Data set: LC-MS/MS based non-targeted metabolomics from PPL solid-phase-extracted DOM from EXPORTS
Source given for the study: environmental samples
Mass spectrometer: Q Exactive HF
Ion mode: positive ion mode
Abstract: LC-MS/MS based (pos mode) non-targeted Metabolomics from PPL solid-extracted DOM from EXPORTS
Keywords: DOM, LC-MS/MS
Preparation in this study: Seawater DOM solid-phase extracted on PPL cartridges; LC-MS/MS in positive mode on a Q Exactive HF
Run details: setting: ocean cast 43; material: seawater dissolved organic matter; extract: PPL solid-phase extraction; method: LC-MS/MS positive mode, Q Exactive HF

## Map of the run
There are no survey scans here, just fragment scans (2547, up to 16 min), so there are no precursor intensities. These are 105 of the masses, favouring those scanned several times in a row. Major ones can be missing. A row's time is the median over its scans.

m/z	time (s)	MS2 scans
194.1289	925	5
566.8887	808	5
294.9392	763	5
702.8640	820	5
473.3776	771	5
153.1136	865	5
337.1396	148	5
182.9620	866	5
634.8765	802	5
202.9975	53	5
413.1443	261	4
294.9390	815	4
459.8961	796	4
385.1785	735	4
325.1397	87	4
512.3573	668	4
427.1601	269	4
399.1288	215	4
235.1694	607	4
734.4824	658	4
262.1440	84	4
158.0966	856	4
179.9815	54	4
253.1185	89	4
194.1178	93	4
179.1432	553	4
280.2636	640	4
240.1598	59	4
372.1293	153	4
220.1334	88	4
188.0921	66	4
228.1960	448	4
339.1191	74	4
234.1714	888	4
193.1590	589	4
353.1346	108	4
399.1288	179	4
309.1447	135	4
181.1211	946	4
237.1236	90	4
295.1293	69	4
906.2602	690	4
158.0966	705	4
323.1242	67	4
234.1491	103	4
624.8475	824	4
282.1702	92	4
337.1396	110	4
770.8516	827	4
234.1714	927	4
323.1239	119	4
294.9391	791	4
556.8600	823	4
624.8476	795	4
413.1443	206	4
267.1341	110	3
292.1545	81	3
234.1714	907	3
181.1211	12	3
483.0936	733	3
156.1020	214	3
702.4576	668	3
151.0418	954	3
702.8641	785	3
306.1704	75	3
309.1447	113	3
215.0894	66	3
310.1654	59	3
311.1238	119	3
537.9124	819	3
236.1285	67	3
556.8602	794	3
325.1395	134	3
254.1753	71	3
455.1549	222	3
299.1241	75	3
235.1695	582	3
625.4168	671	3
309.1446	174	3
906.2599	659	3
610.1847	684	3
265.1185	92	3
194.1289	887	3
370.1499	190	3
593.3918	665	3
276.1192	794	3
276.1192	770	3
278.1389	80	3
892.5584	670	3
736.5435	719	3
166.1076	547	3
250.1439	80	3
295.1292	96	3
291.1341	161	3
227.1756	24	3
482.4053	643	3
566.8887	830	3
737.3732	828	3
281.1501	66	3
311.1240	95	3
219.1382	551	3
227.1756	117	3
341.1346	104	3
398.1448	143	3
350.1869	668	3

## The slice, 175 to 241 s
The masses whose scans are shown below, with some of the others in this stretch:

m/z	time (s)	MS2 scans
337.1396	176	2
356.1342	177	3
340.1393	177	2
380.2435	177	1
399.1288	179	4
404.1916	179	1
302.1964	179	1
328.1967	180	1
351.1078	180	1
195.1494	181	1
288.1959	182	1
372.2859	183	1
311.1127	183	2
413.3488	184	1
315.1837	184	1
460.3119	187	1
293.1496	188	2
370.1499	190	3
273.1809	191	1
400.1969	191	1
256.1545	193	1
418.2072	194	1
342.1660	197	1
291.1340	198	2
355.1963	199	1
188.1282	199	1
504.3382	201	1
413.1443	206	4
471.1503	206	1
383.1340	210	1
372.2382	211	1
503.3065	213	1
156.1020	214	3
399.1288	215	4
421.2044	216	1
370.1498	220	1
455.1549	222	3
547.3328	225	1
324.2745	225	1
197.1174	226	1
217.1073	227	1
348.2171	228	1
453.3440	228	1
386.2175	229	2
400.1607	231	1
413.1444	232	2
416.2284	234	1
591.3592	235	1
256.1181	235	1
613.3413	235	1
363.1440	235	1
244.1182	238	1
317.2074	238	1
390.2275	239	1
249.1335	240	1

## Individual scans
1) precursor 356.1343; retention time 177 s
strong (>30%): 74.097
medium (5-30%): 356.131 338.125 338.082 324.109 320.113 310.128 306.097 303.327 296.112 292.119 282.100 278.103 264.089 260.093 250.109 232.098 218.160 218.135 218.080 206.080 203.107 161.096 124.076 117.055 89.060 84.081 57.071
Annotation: Likely formula C16H21NO8 ([M+H]+, ion C16H22NO8+).
Fragment ions:
57.071: C4H9+
74.097: C4H12N+
84.081: C5H10N+
89.060: C4H9O2+
117.055: C5H9O3+
124.076: C7H10NO+
161.096: C11H13O+
203.107: C13H15O2+
232.098: C13H14NO3+
250.109: C13H16NO4+
260.093: C14H14NO4+
264.089: C13H14NO5+ (C3H8O3 lost)
278.103: C14H16NO5+ (C2H6O3 lost)
292.119: C15H18NO5+ (CH2O2 + H2O lost)
324.109: C15H18NO7+ (CH4O lost)
338.125: C16H20NO7+ (H2O lost)
356.131: C16H22NO8+ precursor

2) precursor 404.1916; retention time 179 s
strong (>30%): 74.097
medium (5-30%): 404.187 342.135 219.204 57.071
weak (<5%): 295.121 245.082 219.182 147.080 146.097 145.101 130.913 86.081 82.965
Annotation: Ion formula probably C18H30NO9+. This ion alone may not settle the call.
Fragment ions:
57.071: C4H9+
74.097: C4H12N+

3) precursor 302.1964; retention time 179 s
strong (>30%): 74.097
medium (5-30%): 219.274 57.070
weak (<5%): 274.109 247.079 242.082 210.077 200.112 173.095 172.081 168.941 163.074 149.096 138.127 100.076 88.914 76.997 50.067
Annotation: Composition C15H28NO5+; not identified further. This scan alone may not settle the call.
Fragment ions:
57.070: C4H9+
74.097: C4H12N+

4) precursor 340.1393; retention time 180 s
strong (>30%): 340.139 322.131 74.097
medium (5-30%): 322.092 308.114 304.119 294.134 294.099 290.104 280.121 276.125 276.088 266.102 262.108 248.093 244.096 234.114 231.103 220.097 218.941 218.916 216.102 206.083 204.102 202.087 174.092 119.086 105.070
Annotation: Likely formula C16H21NO7 ([M+H]+, ion C16H22NO7+).
Fragment ions:
74.097: C4H12N+
105.070: C8H9+
119.086: C9H11+
174.092: C11H12NO+
202.087: C12H12NO2+
204.102: C12H14NO2+
216.102: C13H14NO2+
220.097: C12H14NO3+
231.103: C14H15O3+
234.114: C13H16NO3+
248.093: C13H14NO4+ (C3H8O3 lost)
262.108: C14H16NO4+ (C2H6O3 lost)
276.088: C14H14NO5+
290.104: C15H16NO5+
294.134: C15H20NO5+ (CH2O2 lost)
304.119: C16H18NO5+ (2 H2O lost)
308.114: C15H18NO6+ (CH4O lost)
322.131: C16H20NO6+ (H2O lost)
340.139: C16H22NO7+ precursor

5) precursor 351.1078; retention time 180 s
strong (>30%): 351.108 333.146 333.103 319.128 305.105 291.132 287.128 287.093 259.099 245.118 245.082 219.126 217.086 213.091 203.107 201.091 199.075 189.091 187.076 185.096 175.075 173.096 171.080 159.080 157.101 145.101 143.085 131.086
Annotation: Likely formula C17H18O8 ([M+H]+, ion C17H19O8+).
Fragment ions:
131.086: C10H11+
143.085: C11H11+
145.101: C11H13+
157.101: C12H13+
159.080: C11H11O+
171.080: C12H11O+
173.096: C12H13O+
175.075: C11H11O2+
185.096: C13H13O+
187.076: C12H11O2+
189.091: C12H13O2+
199.075: C13H11O2+
203.107: C13H15O2+
213.091: C14H13O2+
217.086: C13H13O3+
245.082: C14H13O4+
245.118: C15H17O3+
287.093: C16H15O5+ (CH2O2 + H2O lost)
351.108: C17H19O8+ precursor

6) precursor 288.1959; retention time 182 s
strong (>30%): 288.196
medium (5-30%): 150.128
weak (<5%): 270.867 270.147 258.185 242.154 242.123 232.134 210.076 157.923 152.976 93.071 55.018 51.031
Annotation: Composition C18H26NO2+; not identified further.
Fragment ions:
55.018: C3H3O+
93.071: C7H9+
150.128: C10H16N+
232.134: C14H18NO2+ (C4H8 lost)
288.196: C18H26NO2+ precursor

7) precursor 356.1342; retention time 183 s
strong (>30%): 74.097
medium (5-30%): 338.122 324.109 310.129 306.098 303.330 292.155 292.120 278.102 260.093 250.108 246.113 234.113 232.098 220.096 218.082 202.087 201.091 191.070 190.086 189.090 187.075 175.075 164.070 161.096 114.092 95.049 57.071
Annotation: Likely formula C16H21NO8 ([M+H]+, ion C16H22NO8+).
Fragment ions:
57.071: C4H9+
74.097: C4H12N+
95.049: C6H7O+
114.092: C6H12NO+
161.096: C11H13O+
187.075: C12H11O2+
201.091: C13H13O2+
202.087: C12H12NO2+
218.082: C12H12NO3+
232.098: C13H14NO3+
234.113: C13H16NO3+
246.113: C14H16NO3+
250.108: C13H16NO4+
260.093: C14H14NO4+
292.120: C15H18NO5+ (CH2O2 + H2O lost)
306.098: C15H16NO6+
310.129: C15H20NO6+ (CH2O2 lost)
324.109: C15H18NO7+ (CH4O lost)

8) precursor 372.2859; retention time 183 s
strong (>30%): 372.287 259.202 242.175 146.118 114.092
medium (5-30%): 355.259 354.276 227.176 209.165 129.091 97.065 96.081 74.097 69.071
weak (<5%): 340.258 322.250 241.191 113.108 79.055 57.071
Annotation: Likely formula C19H37N3O4 ([M+H]+, ion C19H38N3O4+). Likely class: Fatty Acyls.
Fragment ions:
69.071: C5H9+
74.097: C4H12N+
96.081: C6H10N+
97.065: C6H9O+
113.108: C6H13N2+
114.092: C6H12NO+
129.091: C7H13O2+
146.118: C7H16NO2+
209.165: C12H21N2O+
227.176: C12H23N2O2+
241.191: C13H25N2O2+
242.175: C13H24NO3+
259.202: C13H27N2O3+
354.276: C19H36N3O3+ (H2O lost)
355.259: C19H35N2O4+ (NH3 lost)
372.287: C19H38N3O4+ precursor
Possible structures for C19H37N3O4 [M+H]+ (probability):
COC(=O)CCCCCNC(=O)CCCCCNC(=O)CCCCCN (in silico), p=17%
not listed, p=83%

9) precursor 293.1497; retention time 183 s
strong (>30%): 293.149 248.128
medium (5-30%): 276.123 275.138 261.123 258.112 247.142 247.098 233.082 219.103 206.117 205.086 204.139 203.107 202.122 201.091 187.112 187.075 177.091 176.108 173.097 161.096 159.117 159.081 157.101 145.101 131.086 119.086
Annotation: Composition C15H21N2O4+; not identified further.
Fragment ions:
119.086: C9H11+
131.086: C10H11+
145.101: C11H13+
157.101: C12H13+
159.081: C11H11O+
159.117: C12H15+
161.096: C11H13O+
173.097: C12H13O+
176.108: C11H14NO+
177.091: C11H13O2+
187.112: C13H15O+
201.091: C13H13O2+ (C2H8N2O2 lost)
203.107: C13H15O2+ (C2H6N2O2 lost)
204.139: C13H18NO+ (C2H3NO3 lost)
205.086: C12H13O3+ (C3H8N2O lost)
219.103: C13H15O3+ (C2H6N2O lost)
233.082: C13H13O4+ (C2H8N2 lost)
247.098: C14H15O4+ (CH6N2 lost)
248.128: C14H18NO3+ (CH3NO lost)
293.149: C15H21N2O4+ precursor
Possible structures for C15H20N2O4 [M+H]+ (probability):
Bripiodionen, CC(C)C1OC(=C2C(=O)C(CC(N)=O)N=C2O)C=CC1C, p=16%
Epiderstatin, CC1CC(C)C(O)=NC1=CC(=O)CC1CC(=O)N=C(O)C1, p=13%
CC1CC(C)C(O)=C(C(=N)CC2CC(=O)NC(=O)C2)C1=O, p=4%
not listed, p=67%

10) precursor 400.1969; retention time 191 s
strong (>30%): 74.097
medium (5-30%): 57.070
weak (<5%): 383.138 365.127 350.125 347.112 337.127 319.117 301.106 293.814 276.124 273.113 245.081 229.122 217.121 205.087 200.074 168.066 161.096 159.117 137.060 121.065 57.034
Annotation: Ion formula probably C19H30NO8+.
Fragment ions:
57.070: C4H9+

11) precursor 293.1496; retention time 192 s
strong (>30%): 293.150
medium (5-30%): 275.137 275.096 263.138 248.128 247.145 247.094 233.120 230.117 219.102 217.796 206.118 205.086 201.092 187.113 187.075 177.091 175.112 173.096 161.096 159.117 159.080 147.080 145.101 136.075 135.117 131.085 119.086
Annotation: Composition C15H21N2O4+; not identified further.
Fragment ions:
119.086: C9H11+
131.085: C10H11+
135.117: C10H15+
136.075: C8H10NO+
145.101: C11H13+
147.080: C10H11O+
159.080: C11H11O+
159.117: C12H15+
161.096: C11H13O+
173.096: C12H13O+
175.112: C12H15O+
177.091: C11H13O2+
187.113: C13H15O+
201.092: C13H13O2+ (C2H8N2O2 lost)
205.086: C12H13O3+ (C3H8N2O lost)
206.118: C12H16NO2+ (C3H5NO2 lost)
219.102: C13H15O3+ (C2H6N2O lost)
230.117: C14H16NO2+ (CH5NO2 lost)
247.145: C14H19N2O2+ (CH2O2 lost)
248.128: C14H18NO3+ (CH3NO lost)
293.150: C15H21N2O4+ precursor

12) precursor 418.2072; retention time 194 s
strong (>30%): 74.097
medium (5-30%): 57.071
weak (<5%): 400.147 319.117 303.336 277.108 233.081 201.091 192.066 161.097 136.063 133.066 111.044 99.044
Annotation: Ion formula probably C19H32NO9+. This ion alone may not settle the call.
Fragment ions:
57.071: C4H9+
74.097: C4H12N+

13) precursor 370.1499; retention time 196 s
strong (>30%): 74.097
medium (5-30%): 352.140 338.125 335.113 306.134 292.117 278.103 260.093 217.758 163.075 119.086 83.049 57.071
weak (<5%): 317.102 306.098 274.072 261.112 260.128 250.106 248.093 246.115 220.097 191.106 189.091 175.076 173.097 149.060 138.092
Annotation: Composition C17H24NO8+; not identified further.
Fragment ions:
57.071: C4H9+
74.097: C4H12N+
83.049: C5H7O+
119.086: C9H11+
138.092: C8H12NO+
149.060: C9H9O2+
173.097: C12H13O+
175.076: C11H11O2+
189.091: C12H13O2+
220.097: C12H14NO3+
248.093: C13H14NO4+
260.093: C14H14NO4+
274.072: C14H12NO5+
278.103: C14H16NO5+ (C3H8O3 lost)
306.098: C15H16NO6+
306.134: C16H20NO5+ (CH2O2 + H2O lost)
335.113: C17H19O7+ (H2O + NH3 lost)
338.125: C16H20NO7+ (CH4O lost)
352.140: C17H22NO7+ (H2O lost)

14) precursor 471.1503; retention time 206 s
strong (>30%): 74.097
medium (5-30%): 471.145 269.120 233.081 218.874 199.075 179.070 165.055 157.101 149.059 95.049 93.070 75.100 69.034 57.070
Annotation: Fragments with one fitting formula: 157.101 C12H13+, 95.049 C6H7O+, 93.070 C7H9+, 74.097 C4H12N+, 69.034 C4H5O+, 57.070 C4H9+.

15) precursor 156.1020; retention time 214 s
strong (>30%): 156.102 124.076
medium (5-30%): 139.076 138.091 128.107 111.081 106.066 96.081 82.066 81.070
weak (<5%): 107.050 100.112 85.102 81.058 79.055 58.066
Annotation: Likely formula C8H13NO2 ([M+H]+, ion C8H14NO2+).
Fragment ions:
58.066: C3H8N+ (C5H6O2 lost)
79.055: C6H7+ (C2H7NO2 lost)
81.070: C6H9+ (C2H5NO2 lost)
82.066: C5H8N+ (C3H6O2 lost)
96.081: C6H10N+ (C2H4O2 lost)
106.066: C7H8N+
111.081: C7H11O+ (CH3NO lost)
124.076: C7H10NO+ (CH4O lost)
128.107: C7H14NO+ (CO lost)
138.091: C8H12NO+ (H2O lost)
139.076: C8H11O2+ (NH3 lost)
156.102: C8H14NO2+ precursor

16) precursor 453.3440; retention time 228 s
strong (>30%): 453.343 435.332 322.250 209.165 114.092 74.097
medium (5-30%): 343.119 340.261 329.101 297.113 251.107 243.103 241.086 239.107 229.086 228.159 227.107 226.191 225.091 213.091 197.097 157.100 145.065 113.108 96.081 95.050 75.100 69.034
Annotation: Composition C24H45N4O4+; not identified further. Likely class: Lactams.
Fragment ions:
69.034: C4H5O+
74.097: C4H12N+
95.050: C6H7O+
96.081: C6H10N+
113.108: C6H13N2+
114.092: C6H12NO+
145.065: C10H9O+
197.097: C14H13O+
209.165: C12H21N2O+
213.091: C14H13O2+
226.191: C12H24N3O+
227.107: C15H15O2+
229.086: C14H13O3+
239.107: C16H15O2+
243.103: C15H15O3+
322.250: C18H32N3O2+
340.261: C18H34N3O3+
453.343: C24H45N4O4+ precursor

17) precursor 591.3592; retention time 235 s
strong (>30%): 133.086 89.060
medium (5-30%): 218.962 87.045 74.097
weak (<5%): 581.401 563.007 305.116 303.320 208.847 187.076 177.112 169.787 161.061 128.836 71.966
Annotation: HO-PEG13-OH, OCCOCCOCCOCCOCCOCCOCCOCCOCCOCCOCCOCCOCCO; C26H54O14, [M+H]+. No standard was run. Likely class: Organooxygen compounds.
Fragment ions:
87.045: C4H7O2+
89.060: C4H9O2+ (*CCOCCO)
133.086: C6H13O3+ (*CCOCCOCCO)
161.061: C10H9O2+
Possible structures for C26H54O14 [M+H]+ (probability):
HO-PEG13-OH, OCCOCCOCCOCCOCCOCCOCCOCCOCCOCCOCCOCCOCCO, p=93%
not listed, p=7%

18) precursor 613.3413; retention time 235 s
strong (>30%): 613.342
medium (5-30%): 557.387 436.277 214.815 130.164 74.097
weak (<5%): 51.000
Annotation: Appears at about the same time as scan 17, and the two masses fit one molecule, C26H54O14, as [M+H]+ there and [M+Na]+ here. The ion is then C26H54NaO14+.

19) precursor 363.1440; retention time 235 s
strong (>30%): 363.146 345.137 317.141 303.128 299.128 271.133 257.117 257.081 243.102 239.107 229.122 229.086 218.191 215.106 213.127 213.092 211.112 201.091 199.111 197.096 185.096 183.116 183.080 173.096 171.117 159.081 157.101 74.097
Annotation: Likely formula C19H22O7 ([M+H]+, ion C19H23O7+).
Fragment ions:
157.101: C12H13+
159.081: C11H11O+
171.117: C13H15+
173.096: C12H13O+
183.080: C13H11O+
185.096: C13H13O+
211.112: C15H15O+
213.092: C14H13O2+
213.127: C15H17O+
229.086: C14H13O3+
239.107: C16H15O2+
243.102: C15H15O3+
257.081: C15H13O4+
257.117: C16H17O3+
271.133: C17H19O3+ (C2H4O4 lost)
299.128: C18H19O4+ (CH2O2 + H2O lost)
363.146: C19H23O7+ precursor
Possible structures for C19H22O7 [M+H]+ (probability):
Nagilactone C, CC(C)c1oc(=O)cc2c1C(O)C1OC(=O)C3(C)C(O)C4OC4C2(C)C13, p=12%
not listed, p=88%

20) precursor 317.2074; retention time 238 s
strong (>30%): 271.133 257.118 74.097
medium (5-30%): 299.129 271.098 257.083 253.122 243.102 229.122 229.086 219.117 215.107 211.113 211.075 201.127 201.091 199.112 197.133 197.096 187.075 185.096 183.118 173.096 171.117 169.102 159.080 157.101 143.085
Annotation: Fragments with one fitting formula: 74.097 C4H12N+.

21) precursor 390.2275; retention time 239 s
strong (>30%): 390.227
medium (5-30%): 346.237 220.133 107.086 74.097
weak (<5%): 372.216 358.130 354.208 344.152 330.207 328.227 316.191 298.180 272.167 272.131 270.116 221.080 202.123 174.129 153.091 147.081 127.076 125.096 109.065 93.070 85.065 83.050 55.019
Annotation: Neutral losses: C2H4O2 to 330.207. Fragments with one fitting formula: 147.081 C10H11O+, 127.076 C7H11O2+, 109.065 C7H9O+, 107.086 C8H11+, 93.070 C7H9+, 85.065 C5H9O+, 83.050 C5H7O+, 74.097 C4H12N+.

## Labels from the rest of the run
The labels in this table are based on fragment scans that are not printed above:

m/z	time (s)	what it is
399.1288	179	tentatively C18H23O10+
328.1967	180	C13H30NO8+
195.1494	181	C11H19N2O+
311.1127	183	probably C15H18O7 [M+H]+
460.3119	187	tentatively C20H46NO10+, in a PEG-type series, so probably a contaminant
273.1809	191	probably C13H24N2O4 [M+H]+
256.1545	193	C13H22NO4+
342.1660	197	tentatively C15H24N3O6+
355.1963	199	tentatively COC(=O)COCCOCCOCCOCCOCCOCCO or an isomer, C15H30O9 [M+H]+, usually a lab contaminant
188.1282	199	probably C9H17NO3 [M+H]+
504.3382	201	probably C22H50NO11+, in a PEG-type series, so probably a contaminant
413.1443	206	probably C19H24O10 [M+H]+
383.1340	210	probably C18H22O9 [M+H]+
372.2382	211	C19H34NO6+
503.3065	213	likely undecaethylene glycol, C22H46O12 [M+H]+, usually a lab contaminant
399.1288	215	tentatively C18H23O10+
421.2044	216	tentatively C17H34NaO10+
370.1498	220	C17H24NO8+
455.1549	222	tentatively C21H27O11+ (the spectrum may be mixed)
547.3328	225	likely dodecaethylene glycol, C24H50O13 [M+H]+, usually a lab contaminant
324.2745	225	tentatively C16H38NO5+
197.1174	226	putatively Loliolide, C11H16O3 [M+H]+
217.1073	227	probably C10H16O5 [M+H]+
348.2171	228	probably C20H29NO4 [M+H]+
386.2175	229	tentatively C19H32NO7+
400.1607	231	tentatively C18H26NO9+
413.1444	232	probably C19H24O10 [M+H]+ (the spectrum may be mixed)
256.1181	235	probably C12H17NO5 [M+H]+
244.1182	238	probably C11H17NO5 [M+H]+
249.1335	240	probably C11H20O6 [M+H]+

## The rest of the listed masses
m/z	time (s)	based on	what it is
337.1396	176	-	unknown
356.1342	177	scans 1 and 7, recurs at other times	probably C16H21NO8 [M+H]+ (perhaps background, or a peak's tail)
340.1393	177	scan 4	probably C16H21NO7 [M+H]+
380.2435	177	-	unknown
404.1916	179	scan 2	tentatively C18H30NO9+
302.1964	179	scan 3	probably C15H28NO5+
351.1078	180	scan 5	probably C17H18O8 [M+H]+
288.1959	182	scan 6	C18H26NO2+
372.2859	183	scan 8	probably C19H37N3O4 [M+H]+
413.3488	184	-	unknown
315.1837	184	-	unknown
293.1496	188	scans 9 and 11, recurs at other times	C15H21N2O4+ (perhaps background, or a peak's tail)
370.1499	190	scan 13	C17H24NO8+
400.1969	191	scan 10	tentatively C19H30NO8+
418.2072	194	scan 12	tentatively C19H32NO9+
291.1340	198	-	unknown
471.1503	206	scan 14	unknown
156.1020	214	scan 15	probably C8H13NO2 [M+H]+
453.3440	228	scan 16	C24H45N4O4+
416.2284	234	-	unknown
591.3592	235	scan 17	HO-PEG13-OH, C26H54O14 [M+H]+, usually a lab contaminant
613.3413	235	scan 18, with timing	probably [M+Na]+ of the molecule that gives 591.3592 (HO-PEG13-OH), usually a lab contaminant
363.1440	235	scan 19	probably C19H22O7 [M+H]+
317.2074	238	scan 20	unknown
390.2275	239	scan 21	unknown

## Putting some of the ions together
- At 235 s, 2 masses probably come from one molecule, HO-PEG13-OH (C26H54O14), usually a lab contaminant: 591.3592 [M+H]+ and 613.3413 [M+Na]+.